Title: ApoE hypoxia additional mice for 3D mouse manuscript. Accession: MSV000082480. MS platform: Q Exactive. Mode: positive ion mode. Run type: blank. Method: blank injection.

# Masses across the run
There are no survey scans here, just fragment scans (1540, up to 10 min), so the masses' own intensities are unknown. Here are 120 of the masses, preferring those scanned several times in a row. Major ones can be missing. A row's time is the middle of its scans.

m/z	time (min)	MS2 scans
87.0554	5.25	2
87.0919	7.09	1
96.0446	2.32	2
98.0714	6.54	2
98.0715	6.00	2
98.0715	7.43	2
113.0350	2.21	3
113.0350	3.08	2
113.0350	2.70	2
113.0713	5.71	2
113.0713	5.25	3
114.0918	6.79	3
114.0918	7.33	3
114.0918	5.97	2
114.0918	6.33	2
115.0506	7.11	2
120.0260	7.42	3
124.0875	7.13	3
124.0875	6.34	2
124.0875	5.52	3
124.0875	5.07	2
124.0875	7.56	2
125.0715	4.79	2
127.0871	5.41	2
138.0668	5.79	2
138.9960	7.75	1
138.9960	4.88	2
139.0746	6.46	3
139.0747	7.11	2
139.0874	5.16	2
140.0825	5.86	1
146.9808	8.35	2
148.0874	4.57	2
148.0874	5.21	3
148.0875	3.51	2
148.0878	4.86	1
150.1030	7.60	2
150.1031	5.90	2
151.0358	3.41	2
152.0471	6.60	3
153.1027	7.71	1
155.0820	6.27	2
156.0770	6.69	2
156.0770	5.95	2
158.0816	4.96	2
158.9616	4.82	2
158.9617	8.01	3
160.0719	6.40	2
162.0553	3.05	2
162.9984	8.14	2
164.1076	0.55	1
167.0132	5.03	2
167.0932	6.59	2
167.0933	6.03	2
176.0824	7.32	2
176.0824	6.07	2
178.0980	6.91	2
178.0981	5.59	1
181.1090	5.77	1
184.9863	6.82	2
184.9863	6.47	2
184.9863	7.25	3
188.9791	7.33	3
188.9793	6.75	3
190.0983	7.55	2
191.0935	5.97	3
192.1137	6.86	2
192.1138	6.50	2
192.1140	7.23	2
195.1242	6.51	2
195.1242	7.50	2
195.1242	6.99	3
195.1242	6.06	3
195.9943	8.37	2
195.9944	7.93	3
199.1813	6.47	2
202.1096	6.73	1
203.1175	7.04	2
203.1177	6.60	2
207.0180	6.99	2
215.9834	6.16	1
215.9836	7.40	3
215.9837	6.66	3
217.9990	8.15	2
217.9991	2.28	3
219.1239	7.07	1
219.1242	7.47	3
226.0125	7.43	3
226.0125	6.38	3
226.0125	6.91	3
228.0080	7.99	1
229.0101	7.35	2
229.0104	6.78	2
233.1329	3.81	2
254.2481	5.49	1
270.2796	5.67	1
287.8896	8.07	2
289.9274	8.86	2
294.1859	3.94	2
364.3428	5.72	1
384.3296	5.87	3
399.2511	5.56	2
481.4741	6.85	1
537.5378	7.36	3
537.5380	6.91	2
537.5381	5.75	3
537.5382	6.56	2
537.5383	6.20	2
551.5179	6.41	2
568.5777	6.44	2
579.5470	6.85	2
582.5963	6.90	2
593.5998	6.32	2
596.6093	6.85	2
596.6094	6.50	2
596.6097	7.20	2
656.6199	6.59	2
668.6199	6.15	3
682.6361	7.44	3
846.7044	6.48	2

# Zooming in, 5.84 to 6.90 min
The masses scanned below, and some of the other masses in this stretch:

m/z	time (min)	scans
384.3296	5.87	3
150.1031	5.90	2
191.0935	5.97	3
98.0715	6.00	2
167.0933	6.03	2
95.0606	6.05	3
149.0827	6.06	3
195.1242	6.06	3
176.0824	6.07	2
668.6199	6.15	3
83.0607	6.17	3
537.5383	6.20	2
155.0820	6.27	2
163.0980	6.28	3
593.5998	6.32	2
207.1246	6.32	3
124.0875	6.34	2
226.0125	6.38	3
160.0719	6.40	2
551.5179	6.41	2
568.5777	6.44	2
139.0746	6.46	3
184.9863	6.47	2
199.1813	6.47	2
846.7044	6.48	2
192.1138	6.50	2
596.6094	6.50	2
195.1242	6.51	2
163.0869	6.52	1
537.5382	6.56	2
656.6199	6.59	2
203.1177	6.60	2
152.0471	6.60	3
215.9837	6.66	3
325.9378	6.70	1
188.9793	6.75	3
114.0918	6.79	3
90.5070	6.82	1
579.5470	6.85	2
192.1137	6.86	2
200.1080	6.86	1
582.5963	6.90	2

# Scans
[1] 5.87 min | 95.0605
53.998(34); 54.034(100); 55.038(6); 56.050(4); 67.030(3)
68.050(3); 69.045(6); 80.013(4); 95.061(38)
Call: Composition C5H7N2+; not identified further.
Assigned peaks: 95.061 = precursor; 69.045 = C3H5N2+; 56.050 = C3H6N+; 54.034 = C3H4N+

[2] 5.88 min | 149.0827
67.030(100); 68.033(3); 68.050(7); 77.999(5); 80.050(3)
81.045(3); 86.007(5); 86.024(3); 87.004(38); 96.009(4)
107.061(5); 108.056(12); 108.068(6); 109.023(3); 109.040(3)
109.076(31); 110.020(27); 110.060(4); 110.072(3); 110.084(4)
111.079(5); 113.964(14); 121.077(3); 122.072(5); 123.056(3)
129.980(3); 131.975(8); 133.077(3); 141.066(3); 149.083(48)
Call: Composition C7H9N4+; not identified further.
Chance of each structure for C7H8N4 [M+H]+: (2,6-dimethylpyrimidin-4-yl)cyanamide, Cc1cc(NC#N)nc(C)n1, p=7%; 5,7-dimethyl-[1,2,4]triazolo[1,5-a]pyrimidine, Cc1cc(C)n2ncnc2n1, p=3%; something else, p=90%
Assigned peaks: 149.083 = precursor; 122.072 = C6H8N3+; 109.076 = C6H9N2+; 108.056 = C5H6N3+; 107.061 = C6H7N2+; 68.050 = C4H6N+; 67.030 = C3H3N2+

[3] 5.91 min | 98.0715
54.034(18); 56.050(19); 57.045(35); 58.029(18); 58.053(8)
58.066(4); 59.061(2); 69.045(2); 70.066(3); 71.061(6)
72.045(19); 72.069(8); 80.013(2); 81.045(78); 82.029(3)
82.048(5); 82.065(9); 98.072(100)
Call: Composition C4H8N3+; not identified further.
Assigned peaks: 98.072 = precursor; 81.045 = C4H5N2+; 71.061 = C3H7N2+; 58.066 = C3H8N+; 57.045 = C2H5N2+; 56.050 = C3H6N+; 54.034 = C3H4N+

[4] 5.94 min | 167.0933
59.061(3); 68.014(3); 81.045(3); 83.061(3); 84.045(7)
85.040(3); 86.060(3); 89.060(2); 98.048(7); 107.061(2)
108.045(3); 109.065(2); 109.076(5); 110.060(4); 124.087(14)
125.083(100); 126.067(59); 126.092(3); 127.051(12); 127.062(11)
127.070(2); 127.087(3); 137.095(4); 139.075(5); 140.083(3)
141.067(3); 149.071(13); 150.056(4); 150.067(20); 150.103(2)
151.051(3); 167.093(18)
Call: Composition C7H11N4O+; not identified further.
Assigned peaks: 167.093 = precursor; 150.067 = C7H8N3O+; 127.062 = C4H7N4O+; 126.067 = C5H8N3O+; 125.083 = C5H9N4+; 124.087 = C6H10N3+; 109.076 = C6H9N2+; 84.045 = C4H6NO+

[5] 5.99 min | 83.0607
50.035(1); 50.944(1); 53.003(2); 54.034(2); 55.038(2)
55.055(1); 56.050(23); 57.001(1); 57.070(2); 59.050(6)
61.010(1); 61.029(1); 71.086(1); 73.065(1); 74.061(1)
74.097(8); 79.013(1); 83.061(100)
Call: C4H7N2+; most likely C4H6N2 as [M+H]+. No structure assigned.
Chance of each structure for C4H6N2 [M+H]+: 1-Methylimidazole, Cn1ccnc1, p=36%; 4-methylimidazole, Cc1cnc[nH]1, p=7%; something else, p=57%
Assigned peaks: 83.061 = precursor; 56.050 = C3H6N+; 54.034 = C3H4N+

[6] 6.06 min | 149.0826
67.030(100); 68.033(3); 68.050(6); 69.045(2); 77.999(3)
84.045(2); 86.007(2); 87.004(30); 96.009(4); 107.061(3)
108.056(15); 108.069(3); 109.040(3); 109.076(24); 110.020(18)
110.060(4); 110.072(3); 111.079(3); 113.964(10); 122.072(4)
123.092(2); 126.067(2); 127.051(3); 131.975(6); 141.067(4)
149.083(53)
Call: Composition C7H9N4+; not identified further.
Chance of each structure for C7H8N4 [M+H]+: (2,6-dimethylpyrimidin-4-yl)cyanamide, Cc1cc(NC#N)nc(C)n1, p=7%; 5,7-dimethyl-[1,2,4]triazolo[1,5-a]pyrimidine, Cc1cc(C)n2ncnc2n1, p=3%; something else, p=90%
Assigned peaks: 149.083 = precursor; 109.076 = C6H9N2+; 108.056 = C5H6N3+; 68.050 = C4H6N+; 67.030 = C3H3N2+

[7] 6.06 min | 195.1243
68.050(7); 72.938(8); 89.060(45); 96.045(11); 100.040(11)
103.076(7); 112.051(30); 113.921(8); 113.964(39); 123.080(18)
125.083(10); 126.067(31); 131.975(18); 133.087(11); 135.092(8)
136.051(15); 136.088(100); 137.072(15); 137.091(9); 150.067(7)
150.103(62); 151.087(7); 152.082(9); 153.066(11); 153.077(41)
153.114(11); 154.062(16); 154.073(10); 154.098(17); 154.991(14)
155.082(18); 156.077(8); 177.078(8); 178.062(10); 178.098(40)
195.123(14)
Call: Composition C9H15N4O+; not identified further. This ion alone may not settle the call.
Assigned peaks: 195.123 = precursor; 178.098 = C9H12N3O+; 154.098 = C7H12N3O+; 153.114 = C7H13N4+; 153.077 = C6H9N4O+; 152.082 = C7H10N3O+; 151.087 = C8H11N2O+; 150.103 = C8H12N3+; 150.067 = C7H8N3O+; 137.072 = C7H9N2O+; 136.088 = C7H10N3+; 136.051 = C6H6N3O+; 135.092 = C8H11N2+; 126.067 = C5H8N3O+; 125.083 = C5H9N4+; 123.080 = C6H9N3+•; 112.051 = C4H6N3O+; 96.045 = C5H6NO+; 68.050 = C4H6N+

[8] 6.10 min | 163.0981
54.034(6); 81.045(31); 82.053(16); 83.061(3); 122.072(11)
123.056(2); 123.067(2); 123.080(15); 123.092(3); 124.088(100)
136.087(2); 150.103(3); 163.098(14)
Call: Composition C8H11N4+; not identified further.
Assigned peaks: 163.098 = precursor; 124.088 = C6H10N3+; 123.080 = C6H9N3+•; 122.072 = C6H8N3+; 81.045 = C4H5N2+; 54.034 = C3H4N+

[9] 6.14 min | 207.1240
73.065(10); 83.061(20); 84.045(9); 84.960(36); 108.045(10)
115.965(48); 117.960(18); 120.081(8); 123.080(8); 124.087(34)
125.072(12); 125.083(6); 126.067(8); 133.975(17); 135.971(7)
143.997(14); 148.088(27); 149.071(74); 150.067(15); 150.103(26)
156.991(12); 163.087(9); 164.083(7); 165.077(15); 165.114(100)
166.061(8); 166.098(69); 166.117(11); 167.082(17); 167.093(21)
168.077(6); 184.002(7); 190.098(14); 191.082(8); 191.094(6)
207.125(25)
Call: Composition C10H15N4O+; not identified further. This ion alone may not settle the call.
Assigned peaks: 207.125 = precursor; 191.094 = C9H11N4O+; 190.098 = C10H12N3O+; 167.093 = C7H11N4O+; 166.098 = C8H12N3O+; 165.114 = C8H13N4+; 165.077 = C7H9N4O+; 164.083 = C8H10N3O+; 163.087 = C9H11N2O+; 150.103 = C8H12N3+; 150.067 = C7H8N3O+; 149.071 = C8H9N2O+; 148.088 = C8H10N3+; 126.067 = C5H8N3O+; 125.083 = C5H9N4+; 125.072 = C6H9N2O+; 124.087 = C6H10N3+; 120.081 = C8H10N+; 108.045 = C6H6NO+; 84.045 = C4H6NO+; 83.061 = C4H7N2+; 73.065 = C4H9O+

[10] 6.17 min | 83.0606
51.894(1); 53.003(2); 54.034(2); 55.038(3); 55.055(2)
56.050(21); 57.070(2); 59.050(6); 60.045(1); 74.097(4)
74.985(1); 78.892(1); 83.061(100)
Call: C4H7N2+; most likely C4H6N2 as [M+H]+. No structure assigned.
Chance of each structure for C4H6N2 [M+H]+: 1-Methylimidazole, Cn1ccnc1, p=36%; 4-methylimidazole, Cc1cnc[nH]1, p=7%; something else, p=57%
Assigned peaks: 83.061 = precursor; 56.050 = C3H6N+; 54.034 = C3H4N+

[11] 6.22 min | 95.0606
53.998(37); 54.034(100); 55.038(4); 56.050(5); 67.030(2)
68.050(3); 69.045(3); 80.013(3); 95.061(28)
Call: Composition C5H7N2+; not identified further.
Assigned peaks: 95.061 = precursor; 56.050 = C3H6N+; 54.034 = C3H4N+

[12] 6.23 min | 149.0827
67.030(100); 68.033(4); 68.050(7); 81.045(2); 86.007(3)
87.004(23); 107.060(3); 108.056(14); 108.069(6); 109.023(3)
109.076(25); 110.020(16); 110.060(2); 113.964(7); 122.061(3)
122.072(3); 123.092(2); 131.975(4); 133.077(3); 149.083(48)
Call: Composition C7H9N4+; not identified further.
Chance of each structure for C7H8N4 [M+H]+: (2,6-dimethylpyrimidin-4-yl)cyanamide, Cc1cc(NC#N)nc(C)n1, p=7%; 5,7-dimethyl-[1,2,4]triazolo[1,5-a]pyrimidine, Cc1cc(C)n2ncnc2n1, p=3%; something else, p=90%
Assigned peaks: 149.083 = precursor; 109.076 = C6H9N2+; 108.056 = C5H6N3+; 68.050 = C4H6N+; 67.030 = C3H3N2+

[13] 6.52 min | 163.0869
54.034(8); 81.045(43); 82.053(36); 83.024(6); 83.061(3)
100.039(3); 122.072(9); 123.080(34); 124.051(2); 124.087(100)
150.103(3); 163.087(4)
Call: Best ion formula, uncertain: C9H11N2O+.

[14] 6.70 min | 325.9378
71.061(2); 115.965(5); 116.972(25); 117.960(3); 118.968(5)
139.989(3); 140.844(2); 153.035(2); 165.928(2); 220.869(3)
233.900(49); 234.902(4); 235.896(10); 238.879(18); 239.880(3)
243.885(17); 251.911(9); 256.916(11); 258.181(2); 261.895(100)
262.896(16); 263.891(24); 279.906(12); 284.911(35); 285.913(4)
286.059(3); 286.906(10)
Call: Reads as inorganic or metal-containing ion.

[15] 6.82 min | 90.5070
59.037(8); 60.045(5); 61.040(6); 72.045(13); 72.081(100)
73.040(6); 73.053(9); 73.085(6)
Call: Unknown.

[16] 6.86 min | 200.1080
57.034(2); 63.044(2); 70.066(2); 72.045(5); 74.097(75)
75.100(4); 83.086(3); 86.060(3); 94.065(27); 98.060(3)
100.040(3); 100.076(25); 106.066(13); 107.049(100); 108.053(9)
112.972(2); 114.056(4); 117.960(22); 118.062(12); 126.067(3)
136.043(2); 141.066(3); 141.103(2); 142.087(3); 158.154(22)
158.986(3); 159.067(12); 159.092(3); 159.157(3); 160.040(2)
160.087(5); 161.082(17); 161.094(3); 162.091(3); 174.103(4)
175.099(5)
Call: By mass alone: 159.067 C8H7N4+, 107.049 C7H7O+, 106.066 C7H8N+, 94.065 C6H8N+, 74.097 C4H12N+. Formula candidates: C13H14NO+, score 0.38.

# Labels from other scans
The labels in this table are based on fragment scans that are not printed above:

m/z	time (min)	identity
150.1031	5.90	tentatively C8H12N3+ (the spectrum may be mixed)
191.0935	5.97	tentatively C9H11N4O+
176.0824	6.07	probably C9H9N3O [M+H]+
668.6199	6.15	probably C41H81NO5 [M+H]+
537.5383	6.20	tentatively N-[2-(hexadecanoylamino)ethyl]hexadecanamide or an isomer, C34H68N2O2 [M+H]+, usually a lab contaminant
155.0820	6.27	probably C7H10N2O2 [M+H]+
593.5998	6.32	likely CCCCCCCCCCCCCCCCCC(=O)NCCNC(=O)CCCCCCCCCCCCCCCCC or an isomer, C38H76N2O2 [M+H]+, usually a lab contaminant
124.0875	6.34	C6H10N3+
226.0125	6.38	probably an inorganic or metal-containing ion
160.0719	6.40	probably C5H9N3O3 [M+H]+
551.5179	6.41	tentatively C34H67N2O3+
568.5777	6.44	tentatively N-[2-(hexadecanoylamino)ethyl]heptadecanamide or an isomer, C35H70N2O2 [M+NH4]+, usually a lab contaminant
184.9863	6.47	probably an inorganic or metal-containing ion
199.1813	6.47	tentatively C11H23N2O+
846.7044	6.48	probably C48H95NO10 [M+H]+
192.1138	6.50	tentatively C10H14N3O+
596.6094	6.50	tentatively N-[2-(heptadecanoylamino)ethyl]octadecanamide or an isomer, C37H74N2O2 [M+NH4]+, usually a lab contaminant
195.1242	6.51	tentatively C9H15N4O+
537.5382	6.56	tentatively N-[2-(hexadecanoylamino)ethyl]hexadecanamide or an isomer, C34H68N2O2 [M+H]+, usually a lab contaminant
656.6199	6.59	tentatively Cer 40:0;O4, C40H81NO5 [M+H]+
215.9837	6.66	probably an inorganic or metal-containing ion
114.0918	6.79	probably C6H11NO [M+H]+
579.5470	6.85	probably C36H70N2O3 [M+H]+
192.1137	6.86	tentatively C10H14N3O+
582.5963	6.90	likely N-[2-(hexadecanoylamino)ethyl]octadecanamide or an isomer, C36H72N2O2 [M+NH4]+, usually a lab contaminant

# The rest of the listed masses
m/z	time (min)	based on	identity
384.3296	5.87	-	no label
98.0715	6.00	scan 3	C4H8N3+
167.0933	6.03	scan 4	C7H11N4O+
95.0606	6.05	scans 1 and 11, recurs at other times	C5H7N2+ (perhaps background, or a peak's tail)
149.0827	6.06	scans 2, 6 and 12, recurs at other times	C7H9N4+ (perhaps background, or a peak's tail)
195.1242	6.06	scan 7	probably C9H15N4O+
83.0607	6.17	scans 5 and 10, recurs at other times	probably C4H6N2 [M+H]+ (perhaps background, or a peak's tail)
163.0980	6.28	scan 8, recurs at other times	C8H11N4+ (perhaps background, or a peak's tail)
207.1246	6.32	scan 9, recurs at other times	probably C10H15N4O+ (perhaps background, or a peak's tail)
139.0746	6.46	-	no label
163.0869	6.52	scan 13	tentatively C9H11N2O+
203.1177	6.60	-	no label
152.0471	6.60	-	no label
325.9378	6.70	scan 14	probably an inorganic or metal-containing ion
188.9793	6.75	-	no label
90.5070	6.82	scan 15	no label
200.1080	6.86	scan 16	no label